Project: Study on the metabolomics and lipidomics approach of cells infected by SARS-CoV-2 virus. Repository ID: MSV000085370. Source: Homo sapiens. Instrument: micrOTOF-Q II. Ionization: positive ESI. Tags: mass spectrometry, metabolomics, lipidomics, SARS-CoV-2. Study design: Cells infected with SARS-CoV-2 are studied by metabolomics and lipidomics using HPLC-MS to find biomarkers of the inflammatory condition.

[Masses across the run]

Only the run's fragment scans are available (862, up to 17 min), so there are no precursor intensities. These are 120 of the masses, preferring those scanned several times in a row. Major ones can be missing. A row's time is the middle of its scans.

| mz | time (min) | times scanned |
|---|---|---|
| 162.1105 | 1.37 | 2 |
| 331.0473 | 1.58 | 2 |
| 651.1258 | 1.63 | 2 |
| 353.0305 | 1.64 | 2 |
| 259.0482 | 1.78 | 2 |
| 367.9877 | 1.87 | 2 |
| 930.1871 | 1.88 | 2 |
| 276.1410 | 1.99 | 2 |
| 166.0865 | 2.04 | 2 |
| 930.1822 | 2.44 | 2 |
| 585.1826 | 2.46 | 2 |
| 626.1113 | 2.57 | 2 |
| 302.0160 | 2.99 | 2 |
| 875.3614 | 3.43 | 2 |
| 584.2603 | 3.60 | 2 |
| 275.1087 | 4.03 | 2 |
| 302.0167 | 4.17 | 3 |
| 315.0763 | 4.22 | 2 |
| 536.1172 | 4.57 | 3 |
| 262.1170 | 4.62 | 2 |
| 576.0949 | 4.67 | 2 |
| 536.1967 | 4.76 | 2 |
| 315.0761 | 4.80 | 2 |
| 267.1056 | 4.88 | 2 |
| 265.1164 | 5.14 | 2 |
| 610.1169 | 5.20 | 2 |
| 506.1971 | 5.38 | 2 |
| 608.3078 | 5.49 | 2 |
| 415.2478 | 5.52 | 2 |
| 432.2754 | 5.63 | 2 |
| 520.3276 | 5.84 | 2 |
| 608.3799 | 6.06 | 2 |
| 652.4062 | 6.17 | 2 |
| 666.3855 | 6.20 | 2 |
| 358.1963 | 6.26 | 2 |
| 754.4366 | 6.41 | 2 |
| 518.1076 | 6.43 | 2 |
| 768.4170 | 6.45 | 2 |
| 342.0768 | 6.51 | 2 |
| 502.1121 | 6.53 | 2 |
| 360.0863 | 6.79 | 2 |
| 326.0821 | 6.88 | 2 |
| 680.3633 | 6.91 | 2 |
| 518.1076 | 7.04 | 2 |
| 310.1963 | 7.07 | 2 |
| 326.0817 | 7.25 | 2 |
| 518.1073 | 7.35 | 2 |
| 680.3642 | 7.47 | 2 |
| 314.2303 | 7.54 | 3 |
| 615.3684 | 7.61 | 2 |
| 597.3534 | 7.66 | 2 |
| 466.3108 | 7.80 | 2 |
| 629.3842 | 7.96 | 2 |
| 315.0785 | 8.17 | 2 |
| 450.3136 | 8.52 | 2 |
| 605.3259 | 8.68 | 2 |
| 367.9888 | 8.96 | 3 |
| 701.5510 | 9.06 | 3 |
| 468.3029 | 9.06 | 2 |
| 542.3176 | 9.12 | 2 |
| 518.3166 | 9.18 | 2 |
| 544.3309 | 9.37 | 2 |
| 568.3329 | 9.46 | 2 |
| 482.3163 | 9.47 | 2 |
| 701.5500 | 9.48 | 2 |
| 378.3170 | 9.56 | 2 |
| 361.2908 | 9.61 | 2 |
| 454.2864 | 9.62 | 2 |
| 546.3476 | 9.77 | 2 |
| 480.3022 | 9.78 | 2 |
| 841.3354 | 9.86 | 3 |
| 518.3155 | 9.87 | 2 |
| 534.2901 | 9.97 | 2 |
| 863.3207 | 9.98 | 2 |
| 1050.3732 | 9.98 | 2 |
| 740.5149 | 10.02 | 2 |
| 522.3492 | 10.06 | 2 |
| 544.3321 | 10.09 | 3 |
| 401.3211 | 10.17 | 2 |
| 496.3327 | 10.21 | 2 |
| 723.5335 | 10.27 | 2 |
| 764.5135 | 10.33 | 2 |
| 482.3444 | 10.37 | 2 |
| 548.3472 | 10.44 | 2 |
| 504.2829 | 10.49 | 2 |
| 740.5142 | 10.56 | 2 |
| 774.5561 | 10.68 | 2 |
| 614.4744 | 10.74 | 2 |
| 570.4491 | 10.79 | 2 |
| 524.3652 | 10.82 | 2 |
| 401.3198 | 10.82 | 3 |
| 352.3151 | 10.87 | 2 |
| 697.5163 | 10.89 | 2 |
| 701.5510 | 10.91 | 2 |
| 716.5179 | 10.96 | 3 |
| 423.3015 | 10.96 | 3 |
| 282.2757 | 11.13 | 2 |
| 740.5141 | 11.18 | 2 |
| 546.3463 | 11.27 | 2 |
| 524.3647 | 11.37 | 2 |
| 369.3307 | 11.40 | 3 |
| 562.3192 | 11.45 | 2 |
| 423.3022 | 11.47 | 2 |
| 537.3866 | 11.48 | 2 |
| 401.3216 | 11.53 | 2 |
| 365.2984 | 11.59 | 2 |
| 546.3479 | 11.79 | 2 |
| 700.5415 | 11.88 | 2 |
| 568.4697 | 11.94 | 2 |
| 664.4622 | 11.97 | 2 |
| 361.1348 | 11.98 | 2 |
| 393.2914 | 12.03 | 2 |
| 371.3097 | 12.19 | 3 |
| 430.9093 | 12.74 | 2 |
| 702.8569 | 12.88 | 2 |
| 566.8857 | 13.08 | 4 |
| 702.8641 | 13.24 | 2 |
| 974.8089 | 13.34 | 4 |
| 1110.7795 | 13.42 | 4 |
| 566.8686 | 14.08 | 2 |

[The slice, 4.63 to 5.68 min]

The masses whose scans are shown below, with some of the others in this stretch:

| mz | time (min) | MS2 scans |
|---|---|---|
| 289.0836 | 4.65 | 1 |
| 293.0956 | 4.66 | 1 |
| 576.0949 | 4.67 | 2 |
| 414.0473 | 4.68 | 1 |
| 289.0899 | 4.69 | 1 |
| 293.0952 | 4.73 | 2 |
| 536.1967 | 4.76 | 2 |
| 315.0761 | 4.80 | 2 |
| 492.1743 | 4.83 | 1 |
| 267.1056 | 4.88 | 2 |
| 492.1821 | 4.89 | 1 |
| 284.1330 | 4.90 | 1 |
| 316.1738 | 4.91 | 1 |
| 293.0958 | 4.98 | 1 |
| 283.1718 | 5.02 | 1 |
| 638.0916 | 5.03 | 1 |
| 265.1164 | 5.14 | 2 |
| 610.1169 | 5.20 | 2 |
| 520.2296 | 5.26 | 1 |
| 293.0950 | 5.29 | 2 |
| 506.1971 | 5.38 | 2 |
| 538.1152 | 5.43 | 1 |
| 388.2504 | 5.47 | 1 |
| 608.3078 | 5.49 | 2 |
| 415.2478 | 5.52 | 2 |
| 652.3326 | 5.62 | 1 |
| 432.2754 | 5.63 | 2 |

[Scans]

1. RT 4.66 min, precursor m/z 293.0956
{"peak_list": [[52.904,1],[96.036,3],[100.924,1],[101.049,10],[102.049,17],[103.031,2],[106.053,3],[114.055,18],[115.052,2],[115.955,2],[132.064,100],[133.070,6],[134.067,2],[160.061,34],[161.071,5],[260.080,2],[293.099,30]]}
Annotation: C10H16N2O8, seen as [M+H]+; assigned to EDTA, O=C(O)CN(CCN(CC(=O)O)CC(=O)O)CC(=O)O. Confidence 0.93. Class: Carboxylic acids and derivatives.
Peaks: 114.055 = C5H8NO2+ | 132.064 = C5H10NO3+ | 161.071 = C9H9N2O+ | 293.099 = C10H17N2O8+ (precursor)
Candidates for C10H16N2O8 [M+H]+, with the chance of each: EDTA, O=C(O)CN(CCN(CC(=O)O)CC(=O)O)CC(=O)O (93%) | something else (7%)

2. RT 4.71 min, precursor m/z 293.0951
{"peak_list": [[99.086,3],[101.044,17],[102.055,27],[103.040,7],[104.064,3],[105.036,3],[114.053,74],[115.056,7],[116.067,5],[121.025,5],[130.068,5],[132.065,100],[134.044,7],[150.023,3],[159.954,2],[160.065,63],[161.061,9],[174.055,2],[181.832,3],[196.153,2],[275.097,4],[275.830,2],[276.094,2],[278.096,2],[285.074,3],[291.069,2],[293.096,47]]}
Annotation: C10H16N2O8, seen as [M+H]+; assigned to EDTA, O=C(O)CN(CCN(CC(=O)O)CC(=O)O)CC(=O)O. Confidence 0.93. Class: Carboxylic acids and derivatives.
Peaks: 102.055 = C4H8NO2+ | 114.053 = C5H8NO2+ | 132.065 = C5H10NO3+ | 134.044 = C4H8NO4+ (piece *N(CC(=O)O)CC(=O)O) | 293.096 = C10H17N2O8+ (precursor)
Candidates for C10H16N2O8 [M+H]+, with the chance of each: EDTA, O=C(O)CN(CCN(CC(=O)O)CC(=O)O)CC(=O)O (93%) | something else (7%)

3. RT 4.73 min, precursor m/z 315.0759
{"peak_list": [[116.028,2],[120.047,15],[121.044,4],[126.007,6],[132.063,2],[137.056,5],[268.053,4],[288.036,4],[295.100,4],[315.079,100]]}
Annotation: Tentative composition C10H16N2NaO8+. This ion alone may not settle the call.

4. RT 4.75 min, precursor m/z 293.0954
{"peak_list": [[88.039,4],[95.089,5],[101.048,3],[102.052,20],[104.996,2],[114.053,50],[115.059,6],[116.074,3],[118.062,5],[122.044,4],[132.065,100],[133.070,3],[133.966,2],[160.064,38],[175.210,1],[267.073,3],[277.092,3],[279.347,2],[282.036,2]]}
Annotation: Tentative composition C10H17N2O8+. This scan alone may not settle the call.

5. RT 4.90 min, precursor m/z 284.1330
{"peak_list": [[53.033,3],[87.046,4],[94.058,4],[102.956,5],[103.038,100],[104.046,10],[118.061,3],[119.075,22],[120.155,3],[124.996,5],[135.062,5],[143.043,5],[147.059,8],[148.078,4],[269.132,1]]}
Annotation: Small ions: 103.038 C4H7O3+.

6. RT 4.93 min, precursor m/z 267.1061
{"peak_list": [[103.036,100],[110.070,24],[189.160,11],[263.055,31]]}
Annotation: Tentative composition C11H15N4O4+. Confidence 0.61.
Peaks: 110.070 = C5H8N3+

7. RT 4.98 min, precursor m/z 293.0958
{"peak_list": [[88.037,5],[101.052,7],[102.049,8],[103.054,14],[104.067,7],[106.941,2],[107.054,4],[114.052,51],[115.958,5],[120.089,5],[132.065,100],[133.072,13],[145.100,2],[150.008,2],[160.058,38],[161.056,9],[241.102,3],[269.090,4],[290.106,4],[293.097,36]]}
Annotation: [M+H]+ of C10H16N2O8; best candidate, uncertain: EDTA, O=C(O)CN(CCN(CC(=O)O)CC(=O)O)CC(=O)O. Confidence 0.64. Class: Carboxylic acids and derivatives. This scan alone may not settle the call.
Peaks: 103.054 = C8H7+ | 132.065 = C5H10NO3+ | 293.097 = C10H17N2O8+ (precursor)
Candidates for C10H16N2O8 [M+H]+, with the chance of each: EDTA, O=C(O)CN(CCN(CC(=O)O)CC(=O)O)CC(=O)O (64%) | O=COCN(CCN(CC(=O)O)CC(=O)O)CC(=O)O (6%) | O=C(O)CN(C=C(O)O)CCN(CC(=O)O)CC(=O)O (4%) | something else (26%)

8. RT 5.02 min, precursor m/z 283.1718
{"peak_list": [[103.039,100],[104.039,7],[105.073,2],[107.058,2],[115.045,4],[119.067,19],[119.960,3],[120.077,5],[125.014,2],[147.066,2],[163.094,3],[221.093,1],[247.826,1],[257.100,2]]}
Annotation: Candidate ion formulas, none certain: C12H27O7+ 0.11.

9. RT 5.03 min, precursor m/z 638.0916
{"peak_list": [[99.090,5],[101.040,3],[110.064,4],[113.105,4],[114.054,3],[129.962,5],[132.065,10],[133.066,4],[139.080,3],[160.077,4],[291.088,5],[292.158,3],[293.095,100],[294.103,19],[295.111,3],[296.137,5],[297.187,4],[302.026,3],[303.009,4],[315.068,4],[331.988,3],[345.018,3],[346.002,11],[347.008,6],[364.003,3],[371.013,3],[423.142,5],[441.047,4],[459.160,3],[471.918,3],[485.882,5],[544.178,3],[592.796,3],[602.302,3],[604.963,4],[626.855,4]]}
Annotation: Small ions: 132.065 C5H10NO3+, 99.090 C5H11N2+.

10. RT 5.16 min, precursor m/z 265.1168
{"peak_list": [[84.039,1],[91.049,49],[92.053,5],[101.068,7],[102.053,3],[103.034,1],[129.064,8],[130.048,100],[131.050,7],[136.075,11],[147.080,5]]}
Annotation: [M+H]+ of Phenylacetylglutamine (C13H16N2O4); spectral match. OC(=N)CCC(N=C(O)Cc1ccccc1)C(=O)O. Belongs to Carboxylic acids and derivatives.
Peaks: 91.049 = C2H7N2O2+ | 129.064 = C5H9N2O2+ | 130.048 = C5H8NO3+ (piece *C(CCC(=N)O)C(=O)O) | 136.075 = C8H10NO+ (piece *N=C(O)Cc1ccccc1) | 147.080 = C10H11O+

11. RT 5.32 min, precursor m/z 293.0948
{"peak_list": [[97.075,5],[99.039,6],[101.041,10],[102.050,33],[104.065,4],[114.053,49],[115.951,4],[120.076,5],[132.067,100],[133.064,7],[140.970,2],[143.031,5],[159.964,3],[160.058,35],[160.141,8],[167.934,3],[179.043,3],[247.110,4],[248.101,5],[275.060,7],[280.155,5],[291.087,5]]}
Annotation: Tentative composition C10H17N2O8+. This scan alone may not settle the call.

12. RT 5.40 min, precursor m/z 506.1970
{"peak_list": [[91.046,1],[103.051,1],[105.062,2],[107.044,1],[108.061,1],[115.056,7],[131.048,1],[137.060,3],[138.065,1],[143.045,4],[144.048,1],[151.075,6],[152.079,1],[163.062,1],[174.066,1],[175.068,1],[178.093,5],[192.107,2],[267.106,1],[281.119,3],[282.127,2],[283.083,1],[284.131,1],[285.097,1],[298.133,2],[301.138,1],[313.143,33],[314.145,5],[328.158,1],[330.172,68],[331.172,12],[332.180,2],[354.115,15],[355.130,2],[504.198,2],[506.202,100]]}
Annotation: Likely formula C25H31NO10 ([M+H]+, ion C25H32NO10+).

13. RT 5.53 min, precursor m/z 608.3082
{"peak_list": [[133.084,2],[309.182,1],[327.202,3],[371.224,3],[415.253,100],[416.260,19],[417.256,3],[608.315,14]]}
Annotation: Likely formula C24H46O16 ([M+NH4]+, ion C24H50NO16+). Confidence 0.95.
Peaks: 415.253 = C18H39O10+ | 416.260 = C21H38NO7+ | 608.315 = C24H50NO16+ (precursor)
Candidates for C24H46O16 [M+NH4]+, with the chance of each: O=C(O)C1OC(OCCOCCOCCOCCOCCOCCOCCOCCOCCO)C(O)C(O)C1O (in silico) (19%) | something else (81%)

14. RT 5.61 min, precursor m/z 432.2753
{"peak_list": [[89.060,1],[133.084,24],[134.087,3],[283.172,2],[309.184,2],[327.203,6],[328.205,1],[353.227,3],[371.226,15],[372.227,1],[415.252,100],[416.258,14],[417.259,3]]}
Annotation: Likely Nonaethylene glycol, OCCOCCOCCOCCOCCOCCOCCOCCOCCO (C18H38O10, [M+NH4]+). Confidence 0.85. Class: Organooxygen compounds.
Peaks: 371.226 = C16H35O9+ (piece *OCCOCCOCCOCCOCCOCCOCCOCCO) | 415.252 = C18H39O10+
Candidates for C18H38O10 [M+NH4]+, with the chance of each: Nonaethylene glycol, OCCOCCOCCOCCOCCOCCOCCOCCOCCO (85%) | something else (15%)

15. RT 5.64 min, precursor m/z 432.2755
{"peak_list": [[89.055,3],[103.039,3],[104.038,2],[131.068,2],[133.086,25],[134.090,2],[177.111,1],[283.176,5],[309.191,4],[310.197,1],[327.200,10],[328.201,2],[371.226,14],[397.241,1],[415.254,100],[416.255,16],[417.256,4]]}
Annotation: Likely Nonaethylene glycol, OCCOCCOCCOCCOCCOCCOCCOCCOCCO (C18H38O10, [M+NH4]+). Confidence 0.85. Class: Organooxygen compounds.
Peaks: 133.086 = C6H13O3+ (piece *CCOCCOCCO) | 327.200 = C14H31O8+ (piece *OCCOCCOCCOCCOCCOCCOCCO) | 371.226 = C16H35O9+ (piece *OCCOCCOCCOCCOCCOCCOCCOCCO) | 415.254 = C18H39O10+
Candidates for C18H38O10 [M+NH4]+, with the chance of each: Nonaethylene glycol, OCCOCCOCCOCCOCCOCCOCCOCCOCCO (85%) | something else (15%)

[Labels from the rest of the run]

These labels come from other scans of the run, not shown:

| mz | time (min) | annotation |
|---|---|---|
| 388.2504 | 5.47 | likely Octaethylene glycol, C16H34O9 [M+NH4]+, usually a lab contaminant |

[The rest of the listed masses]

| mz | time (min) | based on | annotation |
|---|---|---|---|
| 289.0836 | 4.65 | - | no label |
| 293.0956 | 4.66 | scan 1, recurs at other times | EDTA, C10H16N2O8 [M+H]+, usually a lab contaminant (perhaps background, or a peak's tail) |
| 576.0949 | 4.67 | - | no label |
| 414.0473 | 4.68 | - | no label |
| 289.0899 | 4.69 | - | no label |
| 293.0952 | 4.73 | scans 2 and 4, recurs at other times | EDTA, C10H16N2O8 [M+H]+, usually a lab contaminant (perhaps background, or a peak's tail) |
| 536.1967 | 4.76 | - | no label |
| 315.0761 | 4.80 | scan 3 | tentatively C10H16N2NaO8+ |
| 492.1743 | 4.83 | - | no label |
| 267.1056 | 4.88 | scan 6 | tentatively C11H15N4O4+ |
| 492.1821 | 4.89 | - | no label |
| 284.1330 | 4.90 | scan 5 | no label |
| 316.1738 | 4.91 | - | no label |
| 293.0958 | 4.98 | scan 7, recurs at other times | tentatively EDTA, C10H16N2O8 [M+H]+, usually a lab contaminant (perhaps background, or a peak's tail) |
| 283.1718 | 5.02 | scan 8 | no label |
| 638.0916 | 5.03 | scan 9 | no label |
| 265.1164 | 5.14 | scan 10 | putatively Phenylacetylglutamine, C13H16N2O4 [M+H]+ |
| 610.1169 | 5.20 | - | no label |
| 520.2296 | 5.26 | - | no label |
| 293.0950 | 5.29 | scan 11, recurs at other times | tentatively C10H17N2O8+ (perhaps background, or a peak's tail) |
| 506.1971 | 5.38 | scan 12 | probably C25H31NO10 [M+H]+ |
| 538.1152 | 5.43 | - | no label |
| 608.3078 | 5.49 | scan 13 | probably C24H46O16 [M+NH4]+ |
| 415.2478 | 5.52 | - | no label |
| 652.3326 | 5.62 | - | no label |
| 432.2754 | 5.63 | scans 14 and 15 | likely Nonaethylene glycol, C18H38O10 [M+NH4]+, usually a lab contaminant |